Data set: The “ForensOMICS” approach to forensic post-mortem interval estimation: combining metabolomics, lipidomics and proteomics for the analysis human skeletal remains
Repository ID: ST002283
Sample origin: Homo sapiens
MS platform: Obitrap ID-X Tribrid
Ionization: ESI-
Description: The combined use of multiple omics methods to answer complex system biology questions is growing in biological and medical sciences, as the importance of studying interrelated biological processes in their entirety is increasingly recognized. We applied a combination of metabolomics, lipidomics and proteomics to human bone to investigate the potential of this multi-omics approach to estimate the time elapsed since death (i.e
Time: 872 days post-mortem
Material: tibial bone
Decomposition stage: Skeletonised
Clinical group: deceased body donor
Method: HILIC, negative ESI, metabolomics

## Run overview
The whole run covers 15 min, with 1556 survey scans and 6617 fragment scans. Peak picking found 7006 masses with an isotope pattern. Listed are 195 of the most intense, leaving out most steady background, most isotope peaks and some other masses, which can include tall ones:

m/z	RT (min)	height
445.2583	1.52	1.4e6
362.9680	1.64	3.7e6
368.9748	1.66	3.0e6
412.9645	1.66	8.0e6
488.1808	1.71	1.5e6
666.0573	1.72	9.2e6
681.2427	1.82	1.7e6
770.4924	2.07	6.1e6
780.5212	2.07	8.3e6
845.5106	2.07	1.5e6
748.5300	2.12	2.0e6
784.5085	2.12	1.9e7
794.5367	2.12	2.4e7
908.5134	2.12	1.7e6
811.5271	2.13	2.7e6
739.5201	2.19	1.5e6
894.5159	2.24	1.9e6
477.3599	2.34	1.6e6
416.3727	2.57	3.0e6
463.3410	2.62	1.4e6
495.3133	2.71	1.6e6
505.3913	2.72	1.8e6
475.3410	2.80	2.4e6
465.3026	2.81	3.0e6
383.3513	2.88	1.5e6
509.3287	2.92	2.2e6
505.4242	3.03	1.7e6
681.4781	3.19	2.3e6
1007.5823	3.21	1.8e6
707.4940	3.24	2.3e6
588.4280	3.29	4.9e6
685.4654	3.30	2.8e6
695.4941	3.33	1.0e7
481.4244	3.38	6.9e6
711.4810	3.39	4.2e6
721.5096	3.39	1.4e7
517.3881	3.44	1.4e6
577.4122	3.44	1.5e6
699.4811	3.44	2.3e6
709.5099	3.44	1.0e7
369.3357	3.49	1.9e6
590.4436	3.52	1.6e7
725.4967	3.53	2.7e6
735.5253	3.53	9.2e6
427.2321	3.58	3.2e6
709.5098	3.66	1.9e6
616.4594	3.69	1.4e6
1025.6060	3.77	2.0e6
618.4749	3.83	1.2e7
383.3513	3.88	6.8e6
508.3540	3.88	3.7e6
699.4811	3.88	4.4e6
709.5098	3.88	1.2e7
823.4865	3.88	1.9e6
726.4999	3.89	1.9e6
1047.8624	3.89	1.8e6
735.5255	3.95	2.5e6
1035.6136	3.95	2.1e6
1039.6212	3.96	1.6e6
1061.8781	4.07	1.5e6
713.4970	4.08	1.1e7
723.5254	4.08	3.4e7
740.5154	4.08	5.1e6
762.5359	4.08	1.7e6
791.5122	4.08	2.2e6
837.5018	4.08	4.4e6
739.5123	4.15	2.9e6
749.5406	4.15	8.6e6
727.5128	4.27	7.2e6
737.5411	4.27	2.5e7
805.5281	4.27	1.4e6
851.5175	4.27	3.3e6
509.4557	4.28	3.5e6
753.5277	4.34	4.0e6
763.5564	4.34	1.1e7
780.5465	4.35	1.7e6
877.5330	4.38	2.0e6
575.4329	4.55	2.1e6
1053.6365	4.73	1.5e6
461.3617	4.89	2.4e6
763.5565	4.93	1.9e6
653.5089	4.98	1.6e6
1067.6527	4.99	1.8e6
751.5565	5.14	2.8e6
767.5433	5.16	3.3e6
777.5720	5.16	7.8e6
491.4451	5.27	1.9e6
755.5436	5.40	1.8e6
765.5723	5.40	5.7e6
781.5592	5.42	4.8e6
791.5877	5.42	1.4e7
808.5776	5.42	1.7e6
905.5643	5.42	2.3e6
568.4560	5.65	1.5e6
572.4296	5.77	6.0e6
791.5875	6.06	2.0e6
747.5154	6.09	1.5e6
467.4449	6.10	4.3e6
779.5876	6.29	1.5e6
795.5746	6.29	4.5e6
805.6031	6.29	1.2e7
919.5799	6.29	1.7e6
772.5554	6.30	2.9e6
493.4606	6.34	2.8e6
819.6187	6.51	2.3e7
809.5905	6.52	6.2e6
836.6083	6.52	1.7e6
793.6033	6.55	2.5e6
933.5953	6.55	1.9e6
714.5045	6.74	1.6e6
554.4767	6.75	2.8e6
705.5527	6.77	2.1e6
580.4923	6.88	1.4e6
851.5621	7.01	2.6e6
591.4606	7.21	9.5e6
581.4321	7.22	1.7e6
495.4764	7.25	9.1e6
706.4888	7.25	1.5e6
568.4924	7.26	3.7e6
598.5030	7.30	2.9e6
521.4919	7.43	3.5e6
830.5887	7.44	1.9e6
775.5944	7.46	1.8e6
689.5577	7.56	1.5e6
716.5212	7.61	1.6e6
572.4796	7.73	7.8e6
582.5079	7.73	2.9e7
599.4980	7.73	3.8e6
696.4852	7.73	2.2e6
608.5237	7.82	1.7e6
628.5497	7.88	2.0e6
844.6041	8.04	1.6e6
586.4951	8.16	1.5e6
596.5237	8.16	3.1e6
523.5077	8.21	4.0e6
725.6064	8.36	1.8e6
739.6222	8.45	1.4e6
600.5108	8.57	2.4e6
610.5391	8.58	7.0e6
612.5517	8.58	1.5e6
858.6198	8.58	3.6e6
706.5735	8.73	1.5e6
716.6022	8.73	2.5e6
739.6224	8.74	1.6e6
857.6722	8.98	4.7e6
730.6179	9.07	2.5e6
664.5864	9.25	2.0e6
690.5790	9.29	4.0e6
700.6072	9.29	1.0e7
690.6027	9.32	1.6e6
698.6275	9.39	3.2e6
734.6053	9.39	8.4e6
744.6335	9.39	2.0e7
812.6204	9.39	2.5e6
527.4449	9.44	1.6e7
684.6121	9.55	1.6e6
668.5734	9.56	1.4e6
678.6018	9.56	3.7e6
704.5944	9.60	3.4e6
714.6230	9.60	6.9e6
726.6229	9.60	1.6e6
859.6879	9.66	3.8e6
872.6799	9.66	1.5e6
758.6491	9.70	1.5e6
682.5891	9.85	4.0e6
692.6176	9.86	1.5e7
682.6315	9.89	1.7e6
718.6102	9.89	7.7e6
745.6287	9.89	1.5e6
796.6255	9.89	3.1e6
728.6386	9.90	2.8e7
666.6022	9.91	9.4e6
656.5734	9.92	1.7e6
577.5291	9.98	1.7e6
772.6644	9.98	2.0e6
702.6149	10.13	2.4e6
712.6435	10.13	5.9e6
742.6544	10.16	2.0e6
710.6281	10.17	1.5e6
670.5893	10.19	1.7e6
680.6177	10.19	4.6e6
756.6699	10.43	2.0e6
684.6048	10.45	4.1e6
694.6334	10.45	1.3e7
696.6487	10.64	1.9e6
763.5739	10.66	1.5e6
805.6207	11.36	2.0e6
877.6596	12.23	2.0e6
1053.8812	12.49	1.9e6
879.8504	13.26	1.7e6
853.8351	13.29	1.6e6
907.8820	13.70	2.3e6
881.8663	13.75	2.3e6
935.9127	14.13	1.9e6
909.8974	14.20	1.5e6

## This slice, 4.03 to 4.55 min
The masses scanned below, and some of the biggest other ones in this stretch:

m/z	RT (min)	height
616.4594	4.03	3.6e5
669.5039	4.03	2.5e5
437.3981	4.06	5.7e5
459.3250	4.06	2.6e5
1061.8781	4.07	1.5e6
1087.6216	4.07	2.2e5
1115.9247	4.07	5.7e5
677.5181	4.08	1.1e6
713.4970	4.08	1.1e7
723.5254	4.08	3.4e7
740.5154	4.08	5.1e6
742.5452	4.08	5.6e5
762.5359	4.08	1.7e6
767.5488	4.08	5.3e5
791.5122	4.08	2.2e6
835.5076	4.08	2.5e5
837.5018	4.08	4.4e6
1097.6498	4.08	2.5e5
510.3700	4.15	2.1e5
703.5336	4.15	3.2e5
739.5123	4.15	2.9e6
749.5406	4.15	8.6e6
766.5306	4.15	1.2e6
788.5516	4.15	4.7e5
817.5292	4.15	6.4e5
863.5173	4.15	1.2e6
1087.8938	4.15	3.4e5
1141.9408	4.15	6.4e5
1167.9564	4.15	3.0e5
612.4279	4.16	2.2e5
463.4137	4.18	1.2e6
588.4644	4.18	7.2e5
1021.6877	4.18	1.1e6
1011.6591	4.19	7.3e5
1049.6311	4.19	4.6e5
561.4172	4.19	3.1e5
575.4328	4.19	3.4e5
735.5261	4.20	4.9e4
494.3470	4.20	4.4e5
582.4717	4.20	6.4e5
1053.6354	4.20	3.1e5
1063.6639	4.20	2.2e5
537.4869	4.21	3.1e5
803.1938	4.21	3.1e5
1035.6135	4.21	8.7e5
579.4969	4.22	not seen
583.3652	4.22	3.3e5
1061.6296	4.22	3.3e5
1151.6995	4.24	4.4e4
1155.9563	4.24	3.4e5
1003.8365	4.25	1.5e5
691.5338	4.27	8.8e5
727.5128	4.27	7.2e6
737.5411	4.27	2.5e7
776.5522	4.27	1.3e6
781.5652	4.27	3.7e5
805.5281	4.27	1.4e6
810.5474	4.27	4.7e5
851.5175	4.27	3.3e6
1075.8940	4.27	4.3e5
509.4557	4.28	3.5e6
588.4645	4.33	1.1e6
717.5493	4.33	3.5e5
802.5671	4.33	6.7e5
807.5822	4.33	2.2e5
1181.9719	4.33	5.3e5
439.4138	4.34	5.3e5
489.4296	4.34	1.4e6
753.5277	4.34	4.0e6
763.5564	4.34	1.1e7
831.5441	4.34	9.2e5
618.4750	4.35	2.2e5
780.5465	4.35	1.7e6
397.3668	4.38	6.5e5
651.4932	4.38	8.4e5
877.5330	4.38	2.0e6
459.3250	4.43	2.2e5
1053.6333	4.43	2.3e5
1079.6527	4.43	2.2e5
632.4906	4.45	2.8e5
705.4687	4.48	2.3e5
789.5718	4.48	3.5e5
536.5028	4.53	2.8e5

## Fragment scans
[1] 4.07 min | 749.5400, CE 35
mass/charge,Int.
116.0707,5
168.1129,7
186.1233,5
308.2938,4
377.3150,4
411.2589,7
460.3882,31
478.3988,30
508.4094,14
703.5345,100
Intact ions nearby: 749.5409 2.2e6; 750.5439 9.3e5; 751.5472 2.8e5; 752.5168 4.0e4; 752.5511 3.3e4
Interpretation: Ion formula probably C41H73N4O8-. (p = 0.55).
Annotated peaks:
  116.0707 C5H10NO2-
  168.1129 C8H14N3O-
  186.1233 C8H16N3O2-
  308.2938 C20H38NO-
  411.2589 C20H35N4O5-
  460.3882 C28H50N3O2-
  478.3988 C28H52N3O3-
  508.4094 C29H54N3O4-
  703.5345 C40H71N4O6- (CH2O2 lost)

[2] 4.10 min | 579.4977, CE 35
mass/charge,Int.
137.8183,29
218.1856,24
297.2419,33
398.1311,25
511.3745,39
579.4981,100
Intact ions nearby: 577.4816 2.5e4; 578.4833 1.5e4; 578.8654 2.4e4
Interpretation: Ion formula probably C36H67O5-. A better scan would help confirm this.

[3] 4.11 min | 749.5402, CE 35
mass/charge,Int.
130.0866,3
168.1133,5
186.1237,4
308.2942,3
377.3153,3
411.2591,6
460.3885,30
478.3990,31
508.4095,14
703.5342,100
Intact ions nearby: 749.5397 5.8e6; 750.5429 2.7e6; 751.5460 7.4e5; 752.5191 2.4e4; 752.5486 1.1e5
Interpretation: Ion formula probably C41H73N4O8-. (p = 0.55).
Annotated peaks:
  168.1133 C8H14N3O-
  411.2591 C20H35N4O5-
  460.3885 C28H50N3O2-
  478.3990 C28H52N3O3-
  508.4095 C29H54N3O4-
  703.5342 C40H71N4O6- (CH2O2 lost)

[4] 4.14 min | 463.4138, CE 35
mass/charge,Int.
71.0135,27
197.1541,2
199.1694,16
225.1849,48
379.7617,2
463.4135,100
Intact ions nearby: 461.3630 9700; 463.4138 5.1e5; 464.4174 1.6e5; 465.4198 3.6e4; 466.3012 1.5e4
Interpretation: Ion formula probably C30H55O3-. (p = 0.52).
Annotated peaks:
  71.0135 C3H3O2-
  197.1541 C12H21O2-
  199.1694 C12H23O2-
  225.1849 C14H25O2-
  463.4135 C30H55O3- precursor

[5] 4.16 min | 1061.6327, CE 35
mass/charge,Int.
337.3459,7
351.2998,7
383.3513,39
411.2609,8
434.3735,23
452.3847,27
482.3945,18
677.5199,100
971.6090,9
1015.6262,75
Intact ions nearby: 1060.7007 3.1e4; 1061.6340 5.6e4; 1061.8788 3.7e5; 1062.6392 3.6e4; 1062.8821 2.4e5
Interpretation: Precursor loses CH2O2 to 1015.6262. No formula scored well. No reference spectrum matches. The spectrum may be mixed.

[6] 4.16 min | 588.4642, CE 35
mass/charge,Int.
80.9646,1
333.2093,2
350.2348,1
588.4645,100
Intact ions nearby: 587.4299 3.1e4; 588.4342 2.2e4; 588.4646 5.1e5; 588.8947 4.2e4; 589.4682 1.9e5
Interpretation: The ion is C33H66NO5S-. (p = 1.00).
Annotated peaks:
  80.9646 HO3S-
  333.2093 C17H33O4S-
  350.2348 C17H36NO4S-
  588.4645 C33H66NO5S- precursor

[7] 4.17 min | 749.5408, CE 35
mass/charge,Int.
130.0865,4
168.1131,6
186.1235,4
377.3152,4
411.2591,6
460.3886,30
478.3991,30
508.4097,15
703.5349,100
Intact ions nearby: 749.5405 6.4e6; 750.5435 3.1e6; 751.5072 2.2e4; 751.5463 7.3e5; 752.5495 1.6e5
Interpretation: Ion formula probably C41H73N4O8-. (p = 0.55).
Annotated peaks:
  130.0865 C6H12NO2-
  168.1131 C8H14N3O-
  186.1235 C8H16N3O2-
  411.2591 C20H35N4O5-
  460.3886 C28H50N3O2-
  478.3991 C28H52N3O3-
  508.4097 C29H54N3O4-
  703.5349 C40H71N4O6- (CH2O2 lost)

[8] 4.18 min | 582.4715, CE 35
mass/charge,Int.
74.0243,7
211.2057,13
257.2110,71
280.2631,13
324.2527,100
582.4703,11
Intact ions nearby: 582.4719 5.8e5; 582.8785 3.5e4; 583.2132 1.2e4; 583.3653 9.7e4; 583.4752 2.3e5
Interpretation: The ion is C34H64NO6-. (p = 0.98).
Annotated peaks:
  74.0243 C2H4NO2-
  211.2057 C14H27O-
  257.2110 C15H29O3-
  280.2631 C18H34NO-
  324.2527 C19H34NO3-
  582.4703 C34H64NO6- precursor

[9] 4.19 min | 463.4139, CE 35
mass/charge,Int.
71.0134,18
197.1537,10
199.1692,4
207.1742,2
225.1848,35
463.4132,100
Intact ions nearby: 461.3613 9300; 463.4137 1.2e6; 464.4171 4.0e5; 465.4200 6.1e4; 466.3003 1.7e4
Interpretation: Ion formula probably C30H55O3-. (p = 0.52).
Annotated peaks:
  71.0134 C3H3O2-
  197.1537 C12H21O2-
  199.1692 C12H23O2-
  207.1742 C14H23O-
  225.1848 C14H25O2-
  463.4132 C30H55O3- precursor

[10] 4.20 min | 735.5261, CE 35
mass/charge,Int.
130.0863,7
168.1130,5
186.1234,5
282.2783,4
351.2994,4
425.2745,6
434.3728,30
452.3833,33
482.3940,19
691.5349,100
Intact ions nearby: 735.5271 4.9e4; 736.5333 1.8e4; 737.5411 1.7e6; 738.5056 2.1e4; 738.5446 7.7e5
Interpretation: Precursor loses CO2 to 691.5349. Ranked ion formulas (unconfirmed): C40H71N4O8-, score 0.26. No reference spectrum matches.

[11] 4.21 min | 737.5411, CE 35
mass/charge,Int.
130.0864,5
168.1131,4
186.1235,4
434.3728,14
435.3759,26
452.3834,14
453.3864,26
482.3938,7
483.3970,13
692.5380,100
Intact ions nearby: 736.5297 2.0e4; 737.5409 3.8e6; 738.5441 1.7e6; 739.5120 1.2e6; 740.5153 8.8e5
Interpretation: The ion is C40H73N4O8-. A better scan would help confirm this.

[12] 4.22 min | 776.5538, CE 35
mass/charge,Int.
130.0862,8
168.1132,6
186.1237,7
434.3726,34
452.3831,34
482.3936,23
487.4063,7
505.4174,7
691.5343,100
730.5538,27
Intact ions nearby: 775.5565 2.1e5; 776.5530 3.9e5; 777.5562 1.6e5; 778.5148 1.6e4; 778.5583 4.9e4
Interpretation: No formula scored well. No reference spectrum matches.

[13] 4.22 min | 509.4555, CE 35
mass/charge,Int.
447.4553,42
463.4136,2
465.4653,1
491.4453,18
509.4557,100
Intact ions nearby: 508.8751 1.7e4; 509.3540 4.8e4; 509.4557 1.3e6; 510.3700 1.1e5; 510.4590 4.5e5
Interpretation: Likely formula C32H62O4 ([M-H]-, ion C32H61O4-). (p = 0.98). Likely class: Fatty Acyls.
Possible structures for C32H62O4 [M-H]- (probability):
  dotriacontanedioic acid, O=C(O)CCCCCCCCCCCCCCCCCCCCCCCCCCCCCCC(=O)O 0.30
  15,16-dimethyltriacontanedioic acid, CC(CCCCCCCCCCCCCC(=O)O)C(C)CCCCCCCCCCCCCC(=O)O 0.04
  not listed 0.66
Annotated peaks:
  447.4553 C31H59O- (CH2O3 lost)
  463.4136 C30H55O3- (C2H6O lost)
  491.4453 C32H59O3- (H2O lost)
  509.4557 C32H61O4- precursor

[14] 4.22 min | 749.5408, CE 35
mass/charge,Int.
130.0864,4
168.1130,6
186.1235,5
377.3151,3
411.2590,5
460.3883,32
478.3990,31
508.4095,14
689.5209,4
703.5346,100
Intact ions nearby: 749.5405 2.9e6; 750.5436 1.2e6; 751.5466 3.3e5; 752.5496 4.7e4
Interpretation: Ion formula probably C41H73N4O8-. (p = 0.55).
Annotated peaks:
  130.0864 C6H12NO2-
  168.1130 C8H14N3O-
  186.1235 C8H16N3O2-
  411.2590 C20H35N4O5-
  460.3883 C28H50N3O2-
  478.3990 C28H52N3O3-
  508.4095 C29H54N3O4-
  703.5346 C40H71N4O6- (CH2O2 lost)

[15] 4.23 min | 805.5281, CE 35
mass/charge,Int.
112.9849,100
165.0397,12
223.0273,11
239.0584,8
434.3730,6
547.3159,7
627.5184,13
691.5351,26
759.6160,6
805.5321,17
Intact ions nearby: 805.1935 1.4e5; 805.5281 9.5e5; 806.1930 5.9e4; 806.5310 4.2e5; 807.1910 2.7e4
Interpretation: Comes out with scan 11, and together they fit one molecule, C39H72N4O6, as [M+HCOO]- there and [M+HCOO+HCOONa]- here. The ion is then C41H74N4NaO10-.
Annotated peaks:
  112.9849 C2H2NaO4-
  165.0397 C5H9O6-
  434.3730 C26H48N3O2-
  691.5351 C39H71N4O6-
  805.5321 C41H74N4NaO10- precursor

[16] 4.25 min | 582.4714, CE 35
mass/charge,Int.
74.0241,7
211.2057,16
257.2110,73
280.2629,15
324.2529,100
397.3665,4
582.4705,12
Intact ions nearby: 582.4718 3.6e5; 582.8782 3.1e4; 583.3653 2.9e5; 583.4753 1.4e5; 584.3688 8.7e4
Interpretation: The ion is C34H64NO6-. (p = 0.98). Likely class: Carboxylic acids and derivatives.
Annotated peaks:
  74.0241 C2H4NO2-
  211.2057 C14H27O-
  257.2110 C15H29O3-
  280.2629 C18H34NO-
  324.2529 C19H34NO3-
  582.4705 C34H64NO6- precursor

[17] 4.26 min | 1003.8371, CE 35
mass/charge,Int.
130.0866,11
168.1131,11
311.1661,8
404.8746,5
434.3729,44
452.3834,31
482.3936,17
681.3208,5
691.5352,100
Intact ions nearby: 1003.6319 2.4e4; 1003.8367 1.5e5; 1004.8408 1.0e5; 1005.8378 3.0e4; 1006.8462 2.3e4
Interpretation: No formula scored well. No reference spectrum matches.

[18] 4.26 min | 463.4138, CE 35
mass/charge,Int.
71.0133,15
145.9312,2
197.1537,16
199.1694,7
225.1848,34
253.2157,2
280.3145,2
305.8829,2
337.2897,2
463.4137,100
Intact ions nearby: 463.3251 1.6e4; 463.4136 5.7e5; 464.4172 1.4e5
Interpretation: Ion formula probably C30H55O3-. (p = 0.52).
Annotated peaks:
  71.0133 C3H3O2-
  197.1537 C12H21O2-
  199.1694 C12H23O2-
  225.1848 C14H25O2-
  253.2157 C16H29O2-
  463.4137 C30H55O3- precursor

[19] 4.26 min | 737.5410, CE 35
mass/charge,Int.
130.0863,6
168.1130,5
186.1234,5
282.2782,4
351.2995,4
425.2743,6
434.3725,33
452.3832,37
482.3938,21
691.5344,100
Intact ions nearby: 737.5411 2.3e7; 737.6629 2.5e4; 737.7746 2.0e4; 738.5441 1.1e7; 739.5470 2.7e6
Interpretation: The ion is C40H73N4O8-. (p = 0.95).
Annotated peaks:
  130.0863 C6H12NO2-
  168.1130 C8H14N3O-
  186.1234 C8H16N3O2-
  425.2743 C21H37N4O5-
  434.3725 C26H48N3O2-
  452.3832 C26H50N3O3-
  482.3938 C27H52N3O4-
  691.5344 C39H71N4O6- (CH2O2 lost)

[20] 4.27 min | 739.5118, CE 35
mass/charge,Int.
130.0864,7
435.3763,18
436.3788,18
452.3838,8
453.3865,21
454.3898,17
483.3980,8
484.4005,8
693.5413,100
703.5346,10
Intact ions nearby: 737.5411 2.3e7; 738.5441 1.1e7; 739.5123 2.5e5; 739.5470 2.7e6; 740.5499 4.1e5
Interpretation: This mass peaks at the same time as that of scan 1, and the two masses fit one molecule, C40H72N4O6, as [M+HCOO]- there and [M+Cl]- here. Going by this scan only: No formula scored well. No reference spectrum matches. The spectrum may be mixed.

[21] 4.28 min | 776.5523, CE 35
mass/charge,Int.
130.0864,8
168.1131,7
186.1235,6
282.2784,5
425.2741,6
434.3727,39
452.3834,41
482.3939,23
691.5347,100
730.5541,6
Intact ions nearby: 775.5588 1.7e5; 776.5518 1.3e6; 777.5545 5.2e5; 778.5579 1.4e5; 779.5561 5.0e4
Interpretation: No formula scored well. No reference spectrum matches.

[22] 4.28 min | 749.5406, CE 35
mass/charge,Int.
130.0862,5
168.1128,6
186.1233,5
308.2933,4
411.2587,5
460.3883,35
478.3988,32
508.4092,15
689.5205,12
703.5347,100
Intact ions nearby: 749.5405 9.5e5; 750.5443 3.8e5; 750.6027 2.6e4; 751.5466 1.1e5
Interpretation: Ion formula probably C41H73N4O8-. (p = 0.55).
Annotated peaks:
  130.0862 C6H12NO2-
  168.1128 C8H14N3O-
  186.1233 C8H16N3O2-
  411.2587 C20H35N4O5-
  460.3883 C28H50N3O2-
  478.3988 C28H52N3O3-
  508.4092 C29H54N3O4-
  703.5347 C40H71N4O6- (CH2O2 lost)

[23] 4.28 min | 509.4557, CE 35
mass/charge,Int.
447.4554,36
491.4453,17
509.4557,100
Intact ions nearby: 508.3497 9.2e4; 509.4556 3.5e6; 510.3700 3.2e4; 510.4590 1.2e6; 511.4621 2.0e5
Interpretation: Likely formula C32H62O4 ([M-H]-, ion C32H61O4-). (p = 0.98). Likely class: Fatty Acyls.
Possible structures for C32H62O4 [M-H]- (probability):
  dotriacontanedioic acid, O=C(O)CCCCCCCCCCCCCCCCCCCCCCCCCCCCCCC(=O)O 0.30
  15,16-dimethyltriacontanedioic acid, CC(CCCCCCCCCCCCCC(=O)O)C(C)CCCCCCCCCCCCCC(=O)O 0.04
  not listed 0.66
Annotated peaks:
  447.4554 C31H59O- (CH2O3 lost)
  491.4453 C32H59O3- (H2O lost)
  509.4557 C32H61O4- precursor

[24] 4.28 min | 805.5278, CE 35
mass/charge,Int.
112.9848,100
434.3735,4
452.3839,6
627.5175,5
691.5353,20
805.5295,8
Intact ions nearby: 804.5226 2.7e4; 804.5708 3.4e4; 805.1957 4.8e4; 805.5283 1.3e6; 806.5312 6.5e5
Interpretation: Appears at about the same time as scan 11, and together they fit one molecule, C39H72N4O6, as [M+HCOO]- there and [M+HCOO+HCOONa]- here. That would make the ion C41H74N4NaO10-.
Annotated peaks:
  112.9848 C2H2NaO4-
  691.5353 C39H71N4O6-
  805.5295 C41H74N4NaO10- precursor

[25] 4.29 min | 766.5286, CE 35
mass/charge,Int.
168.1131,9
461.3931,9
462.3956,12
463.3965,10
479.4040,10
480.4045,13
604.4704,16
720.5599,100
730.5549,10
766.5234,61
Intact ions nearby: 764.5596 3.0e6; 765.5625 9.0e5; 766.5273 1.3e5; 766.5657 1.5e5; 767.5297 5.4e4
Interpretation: This mass peaks at the same time as that of scan 1, and the two masses fit one molecule, C40H72N4O6, as [M+HCOO]- there and [M+NO3]- here. Going by this scan only: No formula scored well. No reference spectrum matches. The spectrum may be mixed.

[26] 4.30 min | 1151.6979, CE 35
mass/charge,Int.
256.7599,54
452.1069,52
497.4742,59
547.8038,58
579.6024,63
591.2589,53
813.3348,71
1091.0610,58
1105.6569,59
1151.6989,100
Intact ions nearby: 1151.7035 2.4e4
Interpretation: Ion formula probably C57H103N2O21-. A better scan would help confirm this. Much of the strong signal is not assigned to this ion.

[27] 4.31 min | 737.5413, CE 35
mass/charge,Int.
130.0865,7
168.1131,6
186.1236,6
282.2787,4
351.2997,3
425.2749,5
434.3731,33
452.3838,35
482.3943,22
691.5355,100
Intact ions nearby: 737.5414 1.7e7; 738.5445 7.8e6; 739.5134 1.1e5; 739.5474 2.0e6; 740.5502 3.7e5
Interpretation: The ion is C40H73N4O8-. (p = 0.95).
Annotated peaks:
  130.0865 C6H12NO2-
  168.1131 C8H14N3O-
  186.1236 C8H16N3O2-
  282.2787 C18H36NO-
  425.2749 C21H37N4O5-
  434.3731 C26H48N3O2-
  452.3838 C26H50N3O3-
  482.3943 C27H52N3O4-
  691.5355 C39H71N4O6- (CH2O2 lost)

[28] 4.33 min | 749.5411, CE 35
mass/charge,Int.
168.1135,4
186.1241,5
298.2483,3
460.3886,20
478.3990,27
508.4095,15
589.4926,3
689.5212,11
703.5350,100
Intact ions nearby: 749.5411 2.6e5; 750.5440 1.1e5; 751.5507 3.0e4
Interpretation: Ion formula probably C41H73N4O8-. (p = 0.55).
Annotated peaks:
  168.1135 C8H14N3O-
  186.1241 C8H16N3O2-
  460.3886 C28H50N3O2-
  478.3990 C28H52N3O3-
  508.4095 C29H54N3O4-
  703.5350 C40H71N4O6- (CH2O2 lost)

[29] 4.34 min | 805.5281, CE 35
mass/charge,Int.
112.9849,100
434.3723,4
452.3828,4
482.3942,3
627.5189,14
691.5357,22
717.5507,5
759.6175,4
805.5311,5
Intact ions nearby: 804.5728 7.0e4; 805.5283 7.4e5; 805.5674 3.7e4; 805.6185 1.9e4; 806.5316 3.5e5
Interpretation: Elutes with scan 11, and together they fit one molecule, C39H72N4O6, as [M+HCOO]- there and [M+HCOO+HCOONa]- here. So this ion is probably C41H74N4NaO10-.
Annotated peaks:
  112.9849 C2H2NaO4-
  691.5357 C39H71N4O6-
  805.5311 C41H74N4NaO10- precursor

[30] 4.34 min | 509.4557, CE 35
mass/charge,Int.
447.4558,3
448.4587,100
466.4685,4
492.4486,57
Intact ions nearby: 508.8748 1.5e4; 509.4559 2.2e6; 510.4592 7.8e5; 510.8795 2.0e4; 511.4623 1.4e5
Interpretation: Ion formula probably C32H61O4-. Much of the strong signal is not assigned to this ion.

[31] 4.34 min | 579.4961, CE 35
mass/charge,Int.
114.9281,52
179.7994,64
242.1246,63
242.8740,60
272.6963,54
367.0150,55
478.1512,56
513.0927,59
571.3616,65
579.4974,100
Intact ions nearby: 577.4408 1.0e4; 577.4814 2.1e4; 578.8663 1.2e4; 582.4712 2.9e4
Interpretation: Ion formula probably C36H67O5-. A better scan would help confirm this. Much of the strong signal is not assigned to this ion.

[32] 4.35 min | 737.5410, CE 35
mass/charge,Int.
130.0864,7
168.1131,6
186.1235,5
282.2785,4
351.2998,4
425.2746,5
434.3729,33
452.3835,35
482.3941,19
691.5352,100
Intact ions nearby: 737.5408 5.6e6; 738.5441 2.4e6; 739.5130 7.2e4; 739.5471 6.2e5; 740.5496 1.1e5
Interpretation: The ion is C40H73N4O8-. (p = 0.95).
Annotated peaks:
  130.0864 C6H12NO2-
  168.1131 C8H14N3O-
  186.1235 C8H16N3O2-
  425.2746 C21H37N4O5-
  434.3729 C26H48N3O2-
  452.3835 C26H50N3O3-
  482.3941 C27H52N3O4-
  691.5352 C39H71N4O6- (CH2O2 lost)

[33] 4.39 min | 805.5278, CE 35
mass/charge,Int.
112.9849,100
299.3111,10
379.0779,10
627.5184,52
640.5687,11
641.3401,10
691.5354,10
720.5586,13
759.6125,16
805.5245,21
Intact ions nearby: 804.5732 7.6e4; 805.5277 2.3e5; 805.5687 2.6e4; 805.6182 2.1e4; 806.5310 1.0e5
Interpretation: Elutes with scan 11, and together they fit one molecule, C39H72N4O6, as [M+HCOO]- there and [M+HCOO+HCOONa]- here. That would make the ion C41H74N4NaO10-.
Annotated peaks:
  112.9849 C2H2NaO4-
  691.5354 C39H71N4O6-
  805.5245 C41H74N4NaO10- precursor

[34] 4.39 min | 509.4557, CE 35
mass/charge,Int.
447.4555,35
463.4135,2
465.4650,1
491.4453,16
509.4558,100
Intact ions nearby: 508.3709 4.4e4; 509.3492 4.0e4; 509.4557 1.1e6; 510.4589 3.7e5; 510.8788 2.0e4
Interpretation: Likely formula C32H62O4 ([M-H]-, ion C32H61O4-). (p = 0.98).
Possible structures for C32H62O4 [M-H]- (probability):
  dotriacontanedioic acid, O=C(O)CCCCCCCCCCCCCCCCCCCCCCCCCCCCCCC(=O)O 0.30
  15,16-dimethyltriacontanedioic acid, CC(CCCCCCCCCCCCCC(=O)O)C(C)CCCCCCCCCCCCCC(=O)O 0.04
  not listed 0.66
Annotated peaks:
  447.4555 C31H59O- (CH2O3 lost)
  463.4135 C30H55O3- (C2H6O lost)
  491.4453 C32H59O3- (H2O lost)
  509.4558 C32H61O4- precursor

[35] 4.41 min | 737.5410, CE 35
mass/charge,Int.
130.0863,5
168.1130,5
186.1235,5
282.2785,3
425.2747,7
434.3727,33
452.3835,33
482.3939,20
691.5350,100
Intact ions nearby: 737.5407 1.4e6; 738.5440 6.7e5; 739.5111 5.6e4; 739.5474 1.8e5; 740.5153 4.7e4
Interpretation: The ion is C40H73N4O8-. (p = 0.95).
Annotated peaks:
  130.0863 C6H12NO2-
  168.1130 C8H14N3O-
  186.1235 C8H16N3O2-
  425.2747 C21H37N4O5-
  434.3727 C26H48N3O2-
  452.3835 C26H50N3O3-
  482.3939 C27H52N3O4-
  691.5350 C39H71N4O6- (CH2O2 lost)

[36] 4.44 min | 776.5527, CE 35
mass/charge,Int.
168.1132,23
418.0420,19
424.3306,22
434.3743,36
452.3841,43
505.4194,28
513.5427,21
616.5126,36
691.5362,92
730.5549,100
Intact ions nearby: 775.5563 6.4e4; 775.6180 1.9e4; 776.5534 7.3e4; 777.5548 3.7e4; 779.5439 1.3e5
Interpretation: No formula scored well. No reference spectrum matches.

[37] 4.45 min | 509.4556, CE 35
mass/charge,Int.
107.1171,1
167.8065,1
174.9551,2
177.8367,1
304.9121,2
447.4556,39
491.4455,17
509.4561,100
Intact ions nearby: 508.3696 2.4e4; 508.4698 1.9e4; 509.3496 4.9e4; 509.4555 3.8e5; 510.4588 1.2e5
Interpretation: Likely formula C32H62O4 ([M-H]-, ion C32H61O4-). (p = 0.97).
Possible structures for C32H62O4 [M-H]- (probability):
  dotriacontanedioic acid, O=C(O)CCCCCCCCCCCCCCCCCCCCCCCCCCCCCCC(=O)O 0.30
  15,16-dimethyltriacontanedioic acid, CC(CCCCCCCCCCCCCC(=O)O)C(C)CCCCCCCCCCCCCC(=O)O 0.04
  not listed 0.66
Annotated peaks:
  447.4556 C31H59O- (CH2O3 lost)
  491.4455 C32H59O3- (H2O lost)
  509.4561 C32H61O4- precursor

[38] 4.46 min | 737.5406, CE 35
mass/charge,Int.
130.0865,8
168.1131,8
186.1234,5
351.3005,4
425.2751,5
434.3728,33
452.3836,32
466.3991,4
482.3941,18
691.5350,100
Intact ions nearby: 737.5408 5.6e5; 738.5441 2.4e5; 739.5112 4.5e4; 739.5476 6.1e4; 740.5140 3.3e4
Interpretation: The ion is C40H73N4O8-. (p = 0.95).
Annotated peaks:
  130.0865 C6H12NO2-
  168.1131 C8H14N3O-
  186.1234 C8H16N3O2-
  425.2751 C21H37N4O5-
  434.3728 C26H48N3O2-
  452.3836 C26H50N3O3-
  466.3991 C27H52N3O3-
  482.3941 C27H52N3O4-
  691.5350 C39H71N4O6- (CH2O2 lost)

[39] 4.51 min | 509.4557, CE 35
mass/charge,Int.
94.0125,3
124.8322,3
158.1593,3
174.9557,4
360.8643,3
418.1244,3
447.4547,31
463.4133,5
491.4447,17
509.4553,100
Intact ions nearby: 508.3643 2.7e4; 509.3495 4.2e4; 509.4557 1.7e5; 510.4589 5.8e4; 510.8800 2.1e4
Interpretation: Likely formula C32H62O4 ([M-H]-, ion C32H61O4-). (p = 0.74). Likely class: Fatty Acyls. A better scan would help confirm this.
Annotated peaks:
  447.4547 C31H59O- (CH2O3 lost)
  463.4133 C30H55O3- (C2H6O lost)
  491.4447 C32H59O3- (H2O lost)
  509.4553 C32H61O4- precursor

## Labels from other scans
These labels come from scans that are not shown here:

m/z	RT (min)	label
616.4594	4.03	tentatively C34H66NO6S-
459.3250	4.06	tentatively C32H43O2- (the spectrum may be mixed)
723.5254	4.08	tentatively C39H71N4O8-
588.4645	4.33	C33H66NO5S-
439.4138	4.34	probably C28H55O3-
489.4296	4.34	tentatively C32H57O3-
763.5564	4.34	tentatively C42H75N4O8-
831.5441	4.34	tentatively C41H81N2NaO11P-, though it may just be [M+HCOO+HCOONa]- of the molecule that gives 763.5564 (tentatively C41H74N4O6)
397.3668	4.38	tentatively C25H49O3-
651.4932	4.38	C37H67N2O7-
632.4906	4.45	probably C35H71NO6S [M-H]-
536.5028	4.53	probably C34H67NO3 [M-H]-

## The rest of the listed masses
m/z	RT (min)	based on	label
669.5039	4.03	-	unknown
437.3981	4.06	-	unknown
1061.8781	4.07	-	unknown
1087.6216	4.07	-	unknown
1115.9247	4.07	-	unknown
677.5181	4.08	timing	probably [M-H]- of the molecule that gives 723.5254 (tentatively C38H70N4O6)
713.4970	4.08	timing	probably [M+Cl]- of the molecule that gives 723.5254 (tentatively C38H70N4O6)
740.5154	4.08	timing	probably [M+NO3]- of the molecule that gives 723.5254 (tentatively C38H70N4O6)
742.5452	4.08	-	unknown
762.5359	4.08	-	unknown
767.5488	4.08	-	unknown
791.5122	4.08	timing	probably [M+HCOO+HCOONa]- of the molecule that gives 723.5254 (tentatively C38H70N4O6)
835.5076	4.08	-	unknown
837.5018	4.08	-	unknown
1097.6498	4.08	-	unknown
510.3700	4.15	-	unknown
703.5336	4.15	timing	probably [M-H]- of the molecule that gives 749.5406 (tentatively C40H72N4O6)
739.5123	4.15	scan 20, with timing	probably [M+Cl]- of the molecule that gives 749.5406 (tentatively C40H72N4O6)
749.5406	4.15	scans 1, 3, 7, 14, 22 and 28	tentatively C41H73N4O8-, which with 703.5336, 739.5123, 766.5306 and 817.5292 fits [M+HCOO]- of C40H72N4O6
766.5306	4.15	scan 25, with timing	probably [M+NO3]- of the molecule that gives 749.5406 (tentatively C40H72N4O6)
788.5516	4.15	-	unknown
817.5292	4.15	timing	probably [M+HCOO+HCOONa]- of the molecule that gives 749.5406 (tentatively C40H72N4O6)
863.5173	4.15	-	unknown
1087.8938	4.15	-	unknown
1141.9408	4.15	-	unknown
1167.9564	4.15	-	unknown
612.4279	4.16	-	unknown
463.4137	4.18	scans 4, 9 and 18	tentatively C30H55O3-
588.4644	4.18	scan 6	C33H66NO5S-
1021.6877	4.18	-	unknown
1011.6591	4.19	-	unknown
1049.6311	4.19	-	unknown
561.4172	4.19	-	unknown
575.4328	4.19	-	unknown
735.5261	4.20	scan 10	unknown
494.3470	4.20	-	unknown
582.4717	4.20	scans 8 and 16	C34H64NO6-
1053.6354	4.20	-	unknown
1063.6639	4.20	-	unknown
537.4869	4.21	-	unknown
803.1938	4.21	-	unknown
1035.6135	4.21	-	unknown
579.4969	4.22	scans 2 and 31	tentatively C36H67O5- (not in the survey scan, so doubtful)
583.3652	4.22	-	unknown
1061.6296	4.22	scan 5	unknown
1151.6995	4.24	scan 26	tentatively C57H103N2O21- (the spectrum may be mixed)
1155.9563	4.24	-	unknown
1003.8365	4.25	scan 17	unknown
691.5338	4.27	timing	probably [M-H]- of the molecule that gives 737.5411 (C39H72N4O6)
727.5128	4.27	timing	probably [M+Cl]- of the molecule that gives 737.5411 (C39H72N4O6)
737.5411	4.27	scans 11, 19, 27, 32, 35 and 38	probably C40H73N4O8-, which with 691.5338, 727.5128 and 805.5281 fits [M+HCOO]- of C39H72N4O6
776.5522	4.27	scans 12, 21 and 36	unknown
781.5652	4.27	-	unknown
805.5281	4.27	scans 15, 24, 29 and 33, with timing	probably [M+HCOO+HCOONa]- of the molecule that gives 737.5411 (C39H72N4O6)
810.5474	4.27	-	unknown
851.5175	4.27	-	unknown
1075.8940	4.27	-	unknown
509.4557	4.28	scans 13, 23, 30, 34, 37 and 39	probably C32H62O4 [M-H]-
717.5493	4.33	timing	probably [M-H]- of the molecule that gives 763.5564 (tentatively C41H74N4O6)
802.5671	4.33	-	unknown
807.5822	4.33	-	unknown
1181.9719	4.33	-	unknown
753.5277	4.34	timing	probably [M+Cl]- of the molecule that gives 763.5564 (tentatively C41H74N4O6)
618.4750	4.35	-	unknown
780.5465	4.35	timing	probably [M+NO3]- of the molecule that gives 763.5564 (tentatively C41H74N4O6)
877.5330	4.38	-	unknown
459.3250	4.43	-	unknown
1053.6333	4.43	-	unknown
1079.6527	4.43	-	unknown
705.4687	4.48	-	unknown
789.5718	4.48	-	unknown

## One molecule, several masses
- At 4.08 min, 5 masses probably come from one molecule, C38H70N4O6: 723.5254 [M+HCOO]-, 677.5181 [M-H]-, 713.4970 [M+Cl]-, 740.5154 [M+NO3]- and 791.5122 [M+HCOO+HCOONa]-.
- At 4.15 min, 5 masses probably come from one molecule, C40H72N4O6: 749.5406 [M+HCOO]-, 703.5336 [M-H]-, 739.5123 [M+Cl]-, 766.5306 [M+NO3]- and 817.5292 [M+HCOO+HCOONa]-.
- At 4.27 min, 4 masses probably come from one molecule, C39H72N4O6: 737.5411 [M+HCOO]-, 691.5338 [M-H]-, 727.5128 [M+Cl]- and 805.5281 [M+HCOO+HCOONa]-.
- At 4.34 min, 4 masses probably come from one molecule, C41H74N4O6: 763.5564 [M+HCOO]-, 717.5493 [M-H]-, 753.5277 [M+Cl]- and 780.5465 [M+NO3]-.